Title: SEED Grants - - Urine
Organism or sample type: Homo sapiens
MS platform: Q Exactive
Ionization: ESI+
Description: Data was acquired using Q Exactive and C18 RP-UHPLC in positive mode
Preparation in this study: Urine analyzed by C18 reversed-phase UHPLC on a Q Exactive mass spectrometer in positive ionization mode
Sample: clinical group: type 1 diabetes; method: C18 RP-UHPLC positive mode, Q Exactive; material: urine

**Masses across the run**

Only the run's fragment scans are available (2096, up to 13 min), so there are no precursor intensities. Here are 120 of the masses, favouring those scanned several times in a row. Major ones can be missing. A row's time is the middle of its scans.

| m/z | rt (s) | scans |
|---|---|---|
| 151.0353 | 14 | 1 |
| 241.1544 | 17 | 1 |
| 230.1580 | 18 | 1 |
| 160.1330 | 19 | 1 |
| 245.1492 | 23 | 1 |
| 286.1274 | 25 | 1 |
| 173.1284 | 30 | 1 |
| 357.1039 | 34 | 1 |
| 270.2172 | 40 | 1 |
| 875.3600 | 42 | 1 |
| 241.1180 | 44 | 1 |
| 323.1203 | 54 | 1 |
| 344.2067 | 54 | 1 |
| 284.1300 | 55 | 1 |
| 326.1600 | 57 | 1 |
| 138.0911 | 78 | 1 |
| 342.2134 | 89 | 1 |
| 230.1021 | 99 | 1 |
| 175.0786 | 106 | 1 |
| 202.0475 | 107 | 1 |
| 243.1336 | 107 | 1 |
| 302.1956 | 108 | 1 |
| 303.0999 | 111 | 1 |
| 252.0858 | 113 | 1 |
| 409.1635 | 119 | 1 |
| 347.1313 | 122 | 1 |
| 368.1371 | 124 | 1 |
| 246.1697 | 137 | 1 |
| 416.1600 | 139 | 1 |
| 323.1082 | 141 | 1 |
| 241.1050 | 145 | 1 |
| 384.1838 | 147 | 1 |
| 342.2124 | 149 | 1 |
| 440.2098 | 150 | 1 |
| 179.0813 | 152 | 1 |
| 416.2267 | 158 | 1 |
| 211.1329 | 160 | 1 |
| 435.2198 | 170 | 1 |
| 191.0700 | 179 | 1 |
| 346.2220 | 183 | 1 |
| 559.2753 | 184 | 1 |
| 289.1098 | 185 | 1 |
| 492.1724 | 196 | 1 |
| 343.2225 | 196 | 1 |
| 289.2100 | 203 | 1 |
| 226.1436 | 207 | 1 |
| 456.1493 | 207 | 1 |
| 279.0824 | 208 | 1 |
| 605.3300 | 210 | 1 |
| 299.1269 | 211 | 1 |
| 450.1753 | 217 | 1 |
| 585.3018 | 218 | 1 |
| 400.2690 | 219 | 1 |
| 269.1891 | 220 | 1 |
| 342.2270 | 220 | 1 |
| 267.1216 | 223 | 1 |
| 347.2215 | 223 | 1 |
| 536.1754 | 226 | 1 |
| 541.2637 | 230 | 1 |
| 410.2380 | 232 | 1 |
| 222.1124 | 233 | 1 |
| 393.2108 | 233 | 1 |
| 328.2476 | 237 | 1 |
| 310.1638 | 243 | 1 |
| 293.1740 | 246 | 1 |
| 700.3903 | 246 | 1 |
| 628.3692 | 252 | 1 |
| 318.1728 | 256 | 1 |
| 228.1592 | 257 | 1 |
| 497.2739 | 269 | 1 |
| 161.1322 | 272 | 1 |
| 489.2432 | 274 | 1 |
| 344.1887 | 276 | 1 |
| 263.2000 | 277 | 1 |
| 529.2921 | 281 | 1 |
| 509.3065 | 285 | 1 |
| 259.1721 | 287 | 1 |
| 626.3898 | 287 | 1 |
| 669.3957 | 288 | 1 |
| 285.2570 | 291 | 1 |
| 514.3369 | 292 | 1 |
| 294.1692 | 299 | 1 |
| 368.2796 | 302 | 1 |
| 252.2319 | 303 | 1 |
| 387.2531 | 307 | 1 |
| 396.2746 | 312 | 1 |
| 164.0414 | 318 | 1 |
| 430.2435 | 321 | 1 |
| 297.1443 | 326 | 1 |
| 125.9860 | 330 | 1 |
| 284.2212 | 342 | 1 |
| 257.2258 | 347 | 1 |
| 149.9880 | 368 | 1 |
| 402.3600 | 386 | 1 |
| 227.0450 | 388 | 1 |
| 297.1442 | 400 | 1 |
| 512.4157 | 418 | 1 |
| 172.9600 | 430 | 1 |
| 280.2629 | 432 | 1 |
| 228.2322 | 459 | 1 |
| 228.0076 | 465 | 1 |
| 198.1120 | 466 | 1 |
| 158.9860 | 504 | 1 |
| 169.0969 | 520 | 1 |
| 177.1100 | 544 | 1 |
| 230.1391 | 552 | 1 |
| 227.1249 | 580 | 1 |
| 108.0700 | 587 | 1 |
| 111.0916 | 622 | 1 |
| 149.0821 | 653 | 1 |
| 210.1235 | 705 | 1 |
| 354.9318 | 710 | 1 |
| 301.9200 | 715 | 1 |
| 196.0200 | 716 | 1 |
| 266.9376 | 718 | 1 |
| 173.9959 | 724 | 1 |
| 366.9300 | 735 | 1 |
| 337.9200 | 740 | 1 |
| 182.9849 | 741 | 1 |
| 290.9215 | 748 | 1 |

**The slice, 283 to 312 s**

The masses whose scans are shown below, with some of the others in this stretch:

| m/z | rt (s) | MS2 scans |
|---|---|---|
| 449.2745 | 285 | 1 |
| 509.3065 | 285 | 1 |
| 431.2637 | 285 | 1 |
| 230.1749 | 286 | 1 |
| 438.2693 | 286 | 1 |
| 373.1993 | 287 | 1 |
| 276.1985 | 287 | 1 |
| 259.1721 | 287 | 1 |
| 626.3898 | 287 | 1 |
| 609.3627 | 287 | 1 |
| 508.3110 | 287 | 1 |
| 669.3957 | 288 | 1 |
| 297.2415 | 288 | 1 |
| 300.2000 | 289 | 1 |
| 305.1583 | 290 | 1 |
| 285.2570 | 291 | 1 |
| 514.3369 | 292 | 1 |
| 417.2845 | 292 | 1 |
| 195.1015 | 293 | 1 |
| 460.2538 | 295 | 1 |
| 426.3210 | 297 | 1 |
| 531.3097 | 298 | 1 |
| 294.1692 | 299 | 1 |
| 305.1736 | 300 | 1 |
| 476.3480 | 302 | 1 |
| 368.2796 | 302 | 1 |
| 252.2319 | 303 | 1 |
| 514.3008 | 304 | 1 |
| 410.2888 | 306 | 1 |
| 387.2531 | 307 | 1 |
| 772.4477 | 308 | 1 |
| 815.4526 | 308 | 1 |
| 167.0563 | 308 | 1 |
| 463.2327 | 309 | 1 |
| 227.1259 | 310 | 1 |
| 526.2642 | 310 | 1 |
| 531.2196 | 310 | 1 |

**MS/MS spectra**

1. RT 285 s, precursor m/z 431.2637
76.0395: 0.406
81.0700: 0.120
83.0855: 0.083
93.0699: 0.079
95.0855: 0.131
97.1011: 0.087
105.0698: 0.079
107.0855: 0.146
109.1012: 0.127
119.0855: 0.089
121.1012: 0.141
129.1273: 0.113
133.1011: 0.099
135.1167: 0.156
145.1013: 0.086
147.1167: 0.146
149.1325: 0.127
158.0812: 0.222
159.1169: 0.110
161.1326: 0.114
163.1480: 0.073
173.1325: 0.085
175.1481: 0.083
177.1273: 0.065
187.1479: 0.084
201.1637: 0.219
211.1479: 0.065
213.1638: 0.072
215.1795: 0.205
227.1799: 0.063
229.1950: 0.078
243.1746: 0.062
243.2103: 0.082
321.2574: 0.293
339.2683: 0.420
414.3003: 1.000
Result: Best ion formula, uncertain: C22H39O8+. The call may need more than this one scan. Much of the strong signal is not assigned to this ion.

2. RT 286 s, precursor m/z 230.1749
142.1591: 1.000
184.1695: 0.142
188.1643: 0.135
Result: Likely 2-acetamidodecanoic acid, CCCCCCCCC(NC(C)=O)C(=O)O (C12H23NO3, [M+H]+). Confidence 0.74. Class: Carboxylic acids and derivatives.
Chance of each structure for C12H23NO3 [M+H]+: 0.74 2-acetamidodecanoic acid, CCCCCCCCC(NC(C)=O)C(=O)O | 0.26 not listed
Annotated peaks: 142.1591: C9H20N+ loss of C3H4O3 | 184.1695: C11H22NO+ loss of CH2O2 | 188.1643: C10H22NO2+ loss of C2H2O

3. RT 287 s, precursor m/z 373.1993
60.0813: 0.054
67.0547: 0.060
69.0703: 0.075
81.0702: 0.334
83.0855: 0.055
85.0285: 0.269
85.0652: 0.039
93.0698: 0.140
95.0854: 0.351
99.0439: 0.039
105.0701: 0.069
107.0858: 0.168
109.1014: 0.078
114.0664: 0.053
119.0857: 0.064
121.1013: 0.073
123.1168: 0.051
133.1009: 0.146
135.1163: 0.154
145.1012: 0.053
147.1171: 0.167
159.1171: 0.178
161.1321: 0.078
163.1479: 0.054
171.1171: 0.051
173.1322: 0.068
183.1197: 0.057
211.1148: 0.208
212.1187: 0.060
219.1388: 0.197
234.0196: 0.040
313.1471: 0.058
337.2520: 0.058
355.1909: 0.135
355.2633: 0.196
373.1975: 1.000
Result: Likely formula C20H30O5 ([M+Na]+, ion C20H30NaO5+). This scan alone may not settle the call. Confidence 0.80.
Annotated peaks: 67.0547: C5H7+ | 69.0703: C5H9+ | 81.0702: C6H9+ | 83.0855: C6H11+ | 85.0285: C4H5O2+ | 85.0652: C5H9O+ | 93.0698: C7H9+ | 95.0854: C7H11+ | 99.0439: C5H7O2+ | 105.0701: C8H9+ | 107.0858: C8H11+ | 109.1014: C8H13+ | 119.0857: C9H11+ | 121.1013: C9H13+ | 123.1168: C9H15+ | 133.1009: C10H13+ | 135.1163: C10H15+ | 145.1012: C11H13+ | 147.1171: C11H15+ | 159.1171: C12H15+ | 161.1321: C12H17+ | 163.1479: C12H19+ | 171.1171: C13H15+ | 173.1322: C13H17+ | 219.1388: C14H19O2+ | 373.1975: C20H30NaO5+ precursor

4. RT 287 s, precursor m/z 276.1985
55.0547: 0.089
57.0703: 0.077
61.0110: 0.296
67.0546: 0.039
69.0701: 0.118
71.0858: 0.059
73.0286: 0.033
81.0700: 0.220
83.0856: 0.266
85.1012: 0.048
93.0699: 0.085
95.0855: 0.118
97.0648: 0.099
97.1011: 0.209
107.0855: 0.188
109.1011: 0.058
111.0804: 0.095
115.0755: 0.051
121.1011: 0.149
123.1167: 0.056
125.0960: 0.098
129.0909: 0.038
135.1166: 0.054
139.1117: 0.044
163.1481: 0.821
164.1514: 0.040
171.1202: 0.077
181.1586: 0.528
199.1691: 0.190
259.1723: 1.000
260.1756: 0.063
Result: Ranked ion formulas (unconfirmed): C14H30NO2S+ 0.85. Top candidate: [M+H]+ of C14H29NO2S. Under C14H30NO2S+: fragments: 259.1723 C14H27O2S+, 199.1691 C12H23O2+, 181.1586 C12H21O+, 171.1202 C10H19S+, 163.1481 C12H19+, 139.1117 C9H15O+, 135.1166 C10H15+, 125.0960 C8H13O+, 123.1167 C9H15+, 121.1011 C9H13+, 115.0755 C6H11O2+, 111.0804 C7H11O+, 109.1011 C8H13+, 107.0855 C8H11+, 97.1011 C7H13+, 97.0648 C6H9O+, 95.0855 C7H11+, 93.0699 C7H9+, 85.1012 C6H13+, 83.0856 C6H11+, 81.0700 C6H9+, 71.0858 C5H11+, 69.0701 C5H9+, 61.0110 C2H5S+, 57.0703 C4H9+, 55.0547 C4H7+. Precursor loses NH3 to 259.1723.

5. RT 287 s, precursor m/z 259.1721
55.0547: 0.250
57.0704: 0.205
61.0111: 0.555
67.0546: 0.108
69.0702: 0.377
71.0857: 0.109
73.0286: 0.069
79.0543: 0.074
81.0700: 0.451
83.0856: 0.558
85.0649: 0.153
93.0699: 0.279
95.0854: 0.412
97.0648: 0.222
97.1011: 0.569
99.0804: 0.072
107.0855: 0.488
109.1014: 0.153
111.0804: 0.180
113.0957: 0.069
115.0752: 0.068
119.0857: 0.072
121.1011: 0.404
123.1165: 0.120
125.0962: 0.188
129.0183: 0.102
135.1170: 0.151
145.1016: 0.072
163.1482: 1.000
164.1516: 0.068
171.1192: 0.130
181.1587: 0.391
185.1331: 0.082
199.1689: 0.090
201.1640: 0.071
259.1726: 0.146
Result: Ranked ion formulas (unconfirmed): C14H27O2S+ 0.58. Under C14H27O2S+: fragment formulas: 199.1689 C12H23O2+, 181.1587 C12H21O+, 171.1192 C10H19S+, 163.1482 C12H19+, 145.1016 C11H13+, 135.1170 C10H15+, 125.0962 C8H13O+, 123.1165 C9H15+, 121.1011 C9H13+, 119.0857 C9H11+, 115.0752 C6H11O2+, 113.0957 C7H13O+, 111.0804 C7H11O+, 109.1014 C8H13+, 107.0855 C8H11+, 99.0804 C6H11O+, 97.1011 C7H13+, 97.0648 C6H9O+, 95.0854 C7H11+, 93.0699 C7H9+, 85.0649 C5H9O+, 83.0856 C6H11+, 81.0700 C6H9+, 79.0543 C6H7+, 73.0286 C3H5O2+, 71.0857 C5H11+, 69.0702 C5H9+, 67.0546 C5H7+, 61.0111 C2H5S+, 57.0704 C4H9+, 55.0547 C4H7+.

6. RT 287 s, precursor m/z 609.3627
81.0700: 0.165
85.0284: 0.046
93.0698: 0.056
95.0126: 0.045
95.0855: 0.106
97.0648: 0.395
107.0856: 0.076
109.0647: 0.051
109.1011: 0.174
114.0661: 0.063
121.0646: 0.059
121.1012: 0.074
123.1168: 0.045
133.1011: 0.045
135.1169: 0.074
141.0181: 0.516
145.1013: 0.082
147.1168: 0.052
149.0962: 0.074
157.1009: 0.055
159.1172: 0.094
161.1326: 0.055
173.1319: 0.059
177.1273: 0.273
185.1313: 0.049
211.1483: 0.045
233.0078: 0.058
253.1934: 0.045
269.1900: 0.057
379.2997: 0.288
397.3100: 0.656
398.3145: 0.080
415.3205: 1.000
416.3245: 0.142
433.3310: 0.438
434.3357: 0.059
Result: Likely formula C33H52O10 ([M+H]+, ion C33H53O10+). Confidence 0.88. Class: Steroids and steroid derivatives.
Annotated peaks: 81.0700: C6H9+ | 85.0284: C4H5O2+ | 93.0698: C7H9+ | 95.0126: C5H3O2+ | 95.0855: C7H11+ | 97.0648: C6H9O+ | 107.0856: C8H11+ | 109.0647: C7H9O+ | 109.1011: C8H13+ | 121.0646: C8H9O+ | 121.1012: C9H13+ | 123.1168: C9H15+ | 133.1011: C10H13+ | 135.1169: C10H15+ | 141.0181: C6H5O4+ | 145.1013: C11H13+ | 147.1168: C11H15+ | 149.0962: C10H13O+ | 157.1009: C12H13+ | 159.1172: C12H15+ | 161.1326: C12H17+ | 173.1319: C13H17+ | 177.1273: C12H17O+ | 211.1483: C16H19+ | 269.1900: C19H25O+ | 379.2997: C27H39O+ | 397.3100: C27H41O2+ | 415.3205: C27H43O3+ | 433.3310: C27H45O4+

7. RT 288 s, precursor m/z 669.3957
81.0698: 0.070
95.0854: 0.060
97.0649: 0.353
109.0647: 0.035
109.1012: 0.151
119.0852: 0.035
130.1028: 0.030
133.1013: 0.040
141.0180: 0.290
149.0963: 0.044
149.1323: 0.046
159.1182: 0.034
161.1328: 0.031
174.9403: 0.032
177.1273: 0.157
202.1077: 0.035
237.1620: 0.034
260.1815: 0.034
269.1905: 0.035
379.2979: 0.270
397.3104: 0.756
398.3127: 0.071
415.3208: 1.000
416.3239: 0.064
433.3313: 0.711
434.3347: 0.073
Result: Ranked ion formulas (unconfirmed): C34H57N2O11+ 0.22. By mass alone: 109.1012 C8H13+, 97.0649 C6H9O+, 95.0854 C7H11+, 81.0698 C6H9+.

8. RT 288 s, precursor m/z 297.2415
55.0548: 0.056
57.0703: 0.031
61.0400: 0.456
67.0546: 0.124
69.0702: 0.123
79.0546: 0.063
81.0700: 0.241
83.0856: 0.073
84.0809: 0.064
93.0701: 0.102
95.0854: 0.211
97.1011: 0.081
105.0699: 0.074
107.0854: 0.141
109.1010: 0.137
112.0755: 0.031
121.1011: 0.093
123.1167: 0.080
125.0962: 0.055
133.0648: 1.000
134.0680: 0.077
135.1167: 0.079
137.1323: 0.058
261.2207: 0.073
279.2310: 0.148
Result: Best ion formula, uncertain: C18H33O3+. This scan alone may not settle the call. Confidence 0.88.
Annotated peaks: 55.0548: C4H7+ | 67.0546: C5H7+ | 69.0702: C5H9+ | 79.0546: C6H7+ | 81.0700: C6H9+ | 83.0856: C6H11+ | 93.0701: C7H9+ | 95.0854: C7H11+ | 97.1011: C7H13+ | 105.0699: C8H9+ | 107.0854: C8H11+ | 109.1010: C8H13+ | 121.1011: C9H13+ | 123.1167: C9H15+ | 125.0962: C8H13O+ | 133.0648: C9H9O+ | 135.1167: C10H15+ | 137.1323: C10H17+ | 261.2207: C18H29O+ loss of 2 H2O | 279.2310: C18H31O2+ loss of H2O

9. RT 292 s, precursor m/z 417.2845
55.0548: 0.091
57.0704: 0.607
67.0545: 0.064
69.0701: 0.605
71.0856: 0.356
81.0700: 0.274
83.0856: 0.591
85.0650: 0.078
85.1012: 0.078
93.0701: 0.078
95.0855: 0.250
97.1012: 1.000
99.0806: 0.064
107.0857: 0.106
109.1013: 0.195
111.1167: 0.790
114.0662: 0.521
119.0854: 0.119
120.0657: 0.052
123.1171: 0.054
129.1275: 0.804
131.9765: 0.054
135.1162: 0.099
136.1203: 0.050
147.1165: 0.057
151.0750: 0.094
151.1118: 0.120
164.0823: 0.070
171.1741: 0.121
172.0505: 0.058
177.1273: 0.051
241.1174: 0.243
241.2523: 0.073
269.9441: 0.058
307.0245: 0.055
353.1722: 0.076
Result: Best ion formula, uncertain: C22H41O7+. Confidence 0.52.
Chance of each structure for C22H40O7 [M+H]+: 0.14 Agaric Acid, CCCCCCCCCCCCCCCCC(C(=O)O)C(O)(CC(=O)O)C(=O)O | 0.86 not listed
Annotated peaks: 55.0548: C4H7+ | 57.0704: C4H9+ | 67.0545: C5H7+ | 69.0701: C5H9+ | 71.0856: C5H11+ | 81.0700: C6H9+ | 83.0856: C6H11+ | 85.0650: C5H9O+ | 85.1012: C6H13+ | 93.0701: C7H9+ | 95.0855: C7H11+ | 97.1012: C7H13+ | 99.0806: C6H11O+ | 107.0857: C8H11+ | 109.1013: C8H13+ | 111.1167: C8H15+ | 119.0854: C9H11+ | 123.1171: C9H15+ | 129.1275: C8H17O+ | 135.1162: C10H15+ | 147.1165: C11H15+ | 151.0750: C9H11O2+ | 151.1118: C10H15O+ | 171.1741: C11H23O+ | 177.1273: C12H17O+ | 241.2523: C16H33O+

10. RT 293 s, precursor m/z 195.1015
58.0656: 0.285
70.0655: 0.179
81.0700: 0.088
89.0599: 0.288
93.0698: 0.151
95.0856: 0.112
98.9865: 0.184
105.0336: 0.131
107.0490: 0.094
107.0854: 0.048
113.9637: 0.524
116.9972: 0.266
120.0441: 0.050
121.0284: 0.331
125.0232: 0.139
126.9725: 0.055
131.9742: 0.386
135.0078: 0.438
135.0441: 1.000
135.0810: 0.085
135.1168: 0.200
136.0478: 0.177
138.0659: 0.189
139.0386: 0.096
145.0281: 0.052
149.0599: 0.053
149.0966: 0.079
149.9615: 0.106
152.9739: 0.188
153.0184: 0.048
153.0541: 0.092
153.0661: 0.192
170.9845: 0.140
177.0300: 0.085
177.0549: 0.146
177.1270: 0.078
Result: By mass alone: 153.0661 C7H9N2O2+, 149.0966 C10H13O+, 138.0659 C6H8N3O+, 135.1168 C10H15+, 135.0810 C9H11O+, 125.0232 C6H5O3+, 107.0490 C7H7O+, 95.0856 C7H11+, 93.0698 C7H9+, 89.0599 C4H9O2+, 81.0700 C6H9+, 70.0655 C4H8N+, 58.0656 C3H8N+. Commonly read as 89.0599 (polyethylene glycol unit), 70.0655 (proline immonium), though other structures fit.

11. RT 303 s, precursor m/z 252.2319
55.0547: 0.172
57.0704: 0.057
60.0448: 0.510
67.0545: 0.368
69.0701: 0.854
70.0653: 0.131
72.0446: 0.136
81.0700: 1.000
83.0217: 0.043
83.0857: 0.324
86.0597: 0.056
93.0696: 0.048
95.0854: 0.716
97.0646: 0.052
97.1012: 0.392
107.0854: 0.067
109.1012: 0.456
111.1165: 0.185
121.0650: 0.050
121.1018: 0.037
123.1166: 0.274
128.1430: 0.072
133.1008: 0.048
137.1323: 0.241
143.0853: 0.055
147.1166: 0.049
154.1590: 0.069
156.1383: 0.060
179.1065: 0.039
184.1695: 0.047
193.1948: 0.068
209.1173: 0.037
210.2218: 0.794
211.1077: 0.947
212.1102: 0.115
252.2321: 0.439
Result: Likely formula C16H29NO ([M+H]+, ion C16H30NO+). Confidence 0.83.
Annotated peaks: 55.0547: C4H7+ | 57.0704: C4H9+ | 60.0448: C2H6NO+ | 67.0545: C5H7+ | 69.0701: C5H9+ | 70.0653: C4H8N+ | 72.0446: C3H6NO+ | 81.0700: C6H9+ | 83.0857: C6H11+ | 86.0597: C4H8NO+ | 93.0696: C7H9+ | 95.0854: C7H11+ | 97.0646: C6H9O+ | 97.1012: C7H13+ | 107.0854: C8H11+ | 109.1012: C8H13+ | 111.1165: C8H15+ | 121.0650: C8H9O+ | 123.1166: C9H15+ | 128.1430: C8H18N+ | 133.1008: C10H13+ | 137.1323: C10H17+ | 154.1590: C10H20N+ loss of C6H10O | 156.1383: C9H18NO+ loss of C7H12 | 184.1695: C11H22NO+ loss of C5H8 | 193.1948: C14H25+ loss of C2H5NO | 210.2218: C14H28N+ loss of C2H2O | 252.2321: C16H30NO+ precursor

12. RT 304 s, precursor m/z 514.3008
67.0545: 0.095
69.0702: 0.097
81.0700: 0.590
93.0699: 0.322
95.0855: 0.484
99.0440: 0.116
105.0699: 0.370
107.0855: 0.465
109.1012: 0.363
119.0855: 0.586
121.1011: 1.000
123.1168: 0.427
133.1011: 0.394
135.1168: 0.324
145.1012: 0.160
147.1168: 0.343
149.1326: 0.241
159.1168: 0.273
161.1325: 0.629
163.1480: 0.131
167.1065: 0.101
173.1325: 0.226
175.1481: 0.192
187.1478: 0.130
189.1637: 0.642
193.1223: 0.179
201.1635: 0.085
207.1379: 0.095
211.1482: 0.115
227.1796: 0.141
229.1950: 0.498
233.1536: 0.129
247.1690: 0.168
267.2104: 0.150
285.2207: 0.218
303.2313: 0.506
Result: Ranked ion formulas (unconfirmed): C26H44NO9+ 0.78. Under C26H44NO9+: fragment formulas: 303.2313 C20H31O2+, 285.2207 C20H29O+, 267.2104 C20H27+, 247.1690 C16H23O2+, 233.1536 C15H21O2+, 229.1950 C17H25+, 227.1796 C17H23+, 211.1482 C16H19+, 207.1379 C13H19O2+, 201.1635 C15H21+, 193.1223 C12H17O2+, 189.1637 C14H21+, 187.1478 C14H19+, 175.1481 C13H19+, 173.1325 C13H17+, 167.1065 C10H15O2+, 163.1480 C12H19+, 161.1325 C12H17+, 159.1168 C12H15+, 149.1326 C11H17+, 147.1168 C11H15+, 145.1012 C11H13+, 135.1168 C10H15+, 133.1011 C10H13+, 123.1168 C9H15+, 121.1011 C9H13+, 119.0855 C9H11+, 109.1012 C8H13+, 107.0855 C8H11+, 105.0699 C8H9+, 99.0440 C5H7O2+, 95.0855 C7H11+, 93.0699 C7H9+, 81.0700 C6H9+, 69.0702 C5H9+, 67.0545 C5H7+.

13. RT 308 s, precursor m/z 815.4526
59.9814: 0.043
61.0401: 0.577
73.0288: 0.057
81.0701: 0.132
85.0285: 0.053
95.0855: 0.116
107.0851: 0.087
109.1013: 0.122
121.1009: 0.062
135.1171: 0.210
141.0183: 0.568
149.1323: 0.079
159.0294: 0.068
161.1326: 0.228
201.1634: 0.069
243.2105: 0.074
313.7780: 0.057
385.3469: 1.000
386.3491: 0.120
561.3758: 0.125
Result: By mass alone: 161.1326 C12H17+, 149.1323 C11H17+, 141.0183 C6H5O4+, 135.1171 C10H15+, 121.1009 C9H13+, 109.1013 C8H13+, 107.0851 C8H11+, 95.0855 C7H11+, 85.0285 C4H5O2+, 81.0701 C6H9+, 73.0288 C3H5O2+.

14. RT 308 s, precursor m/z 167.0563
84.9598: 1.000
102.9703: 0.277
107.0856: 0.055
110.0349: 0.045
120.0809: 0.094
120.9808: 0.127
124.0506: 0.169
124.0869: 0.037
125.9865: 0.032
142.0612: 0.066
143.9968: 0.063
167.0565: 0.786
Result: Best ion formula, uncertain: C6H7N4O2+. Much of the strong signal is not assigned to this ion.

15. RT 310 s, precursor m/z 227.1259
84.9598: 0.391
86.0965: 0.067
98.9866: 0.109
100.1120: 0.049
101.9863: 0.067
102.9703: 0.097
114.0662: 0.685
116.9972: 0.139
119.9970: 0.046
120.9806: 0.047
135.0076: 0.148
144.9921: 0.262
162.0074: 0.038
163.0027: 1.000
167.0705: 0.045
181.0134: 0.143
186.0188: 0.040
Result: The ion at 114.0662 would be the monomer if this is a proton-bound dimer. By mass alone: 114.0662 C4H8N3O+, 86.0965 C5H12N+.

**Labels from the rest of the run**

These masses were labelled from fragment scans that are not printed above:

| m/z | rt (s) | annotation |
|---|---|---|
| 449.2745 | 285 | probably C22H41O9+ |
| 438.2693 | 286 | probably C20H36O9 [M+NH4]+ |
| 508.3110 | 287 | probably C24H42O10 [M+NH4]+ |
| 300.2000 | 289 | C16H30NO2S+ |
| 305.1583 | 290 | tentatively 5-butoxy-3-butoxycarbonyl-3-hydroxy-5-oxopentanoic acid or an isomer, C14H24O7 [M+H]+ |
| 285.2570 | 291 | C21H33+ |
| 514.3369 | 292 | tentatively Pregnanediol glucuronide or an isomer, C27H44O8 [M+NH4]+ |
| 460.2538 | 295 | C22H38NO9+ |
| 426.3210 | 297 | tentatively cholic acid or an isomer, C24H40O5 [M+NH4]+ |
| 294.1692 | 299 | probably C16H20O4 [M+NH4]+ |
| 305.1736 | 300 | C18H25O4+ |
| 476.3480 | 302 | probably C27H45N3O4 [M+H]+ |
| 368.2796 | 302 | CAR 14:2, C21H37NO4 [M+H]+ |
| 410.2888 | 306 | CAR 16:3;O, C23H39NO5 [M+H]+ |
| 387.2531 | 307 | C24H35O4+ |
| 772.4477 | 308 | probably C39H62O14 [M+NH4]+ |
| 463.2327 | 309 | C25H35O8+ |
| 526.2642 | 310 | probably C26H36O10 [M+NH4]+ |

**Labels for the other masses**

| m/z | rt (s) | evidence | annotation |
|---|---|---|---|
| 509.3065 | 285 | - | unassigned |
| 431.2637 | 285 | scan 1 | tentatively C22H39O8+ (the spectrum may be mixed) |
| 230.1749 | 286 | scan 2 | likely 2-acetamidodecanoic acid, C12H23NO3 [M+H]+ |
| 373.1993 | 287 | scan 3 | probably C20H30O5 [M+Na]+ |
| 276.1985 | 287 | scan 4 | unassigned |
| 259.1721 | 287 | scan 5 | unassigned |
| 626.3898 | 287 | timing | probably [M+NH4]+ of the molecule that gives 609.3627 (C33H52O10) |
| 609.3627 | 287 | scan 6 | probably C33H52O10 [M+H]+ |
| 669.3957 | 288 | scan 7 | unassigned |
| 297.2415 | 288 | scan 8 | tentatively C18H33O3+ |
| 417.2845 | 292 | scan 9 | tentatively C22H41O7+ |
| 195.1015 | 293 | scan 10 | unassigned |
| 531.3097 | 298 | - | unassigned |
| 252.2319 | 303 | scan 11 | probably C16H29NO [M+H]+ |
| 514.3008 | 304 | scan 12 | unassigned |
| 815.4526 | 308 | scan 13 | unassigned |
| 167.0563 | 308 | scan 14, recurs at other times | tentatively C6H7N4O2+ (the spectrum may be mixed) (perhaps background, or a peak's tail) |
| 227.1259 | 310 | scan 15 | unassigned |
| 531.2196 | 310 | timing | probably [M+Na]+ of the molecule that gives 526.2642 (C26H36O10) |

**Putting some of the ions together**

- At 287 s, 2 masses probably come from one molecule, C33H52O10: 609.3627 [M+H]+ and 626.3898 [M+NH4]+.
- At 310 s, 2 masses probably come from one molecule, C26H36O10: 526.2642 [M+NH4]+ and 531.2196 [M+Na]+.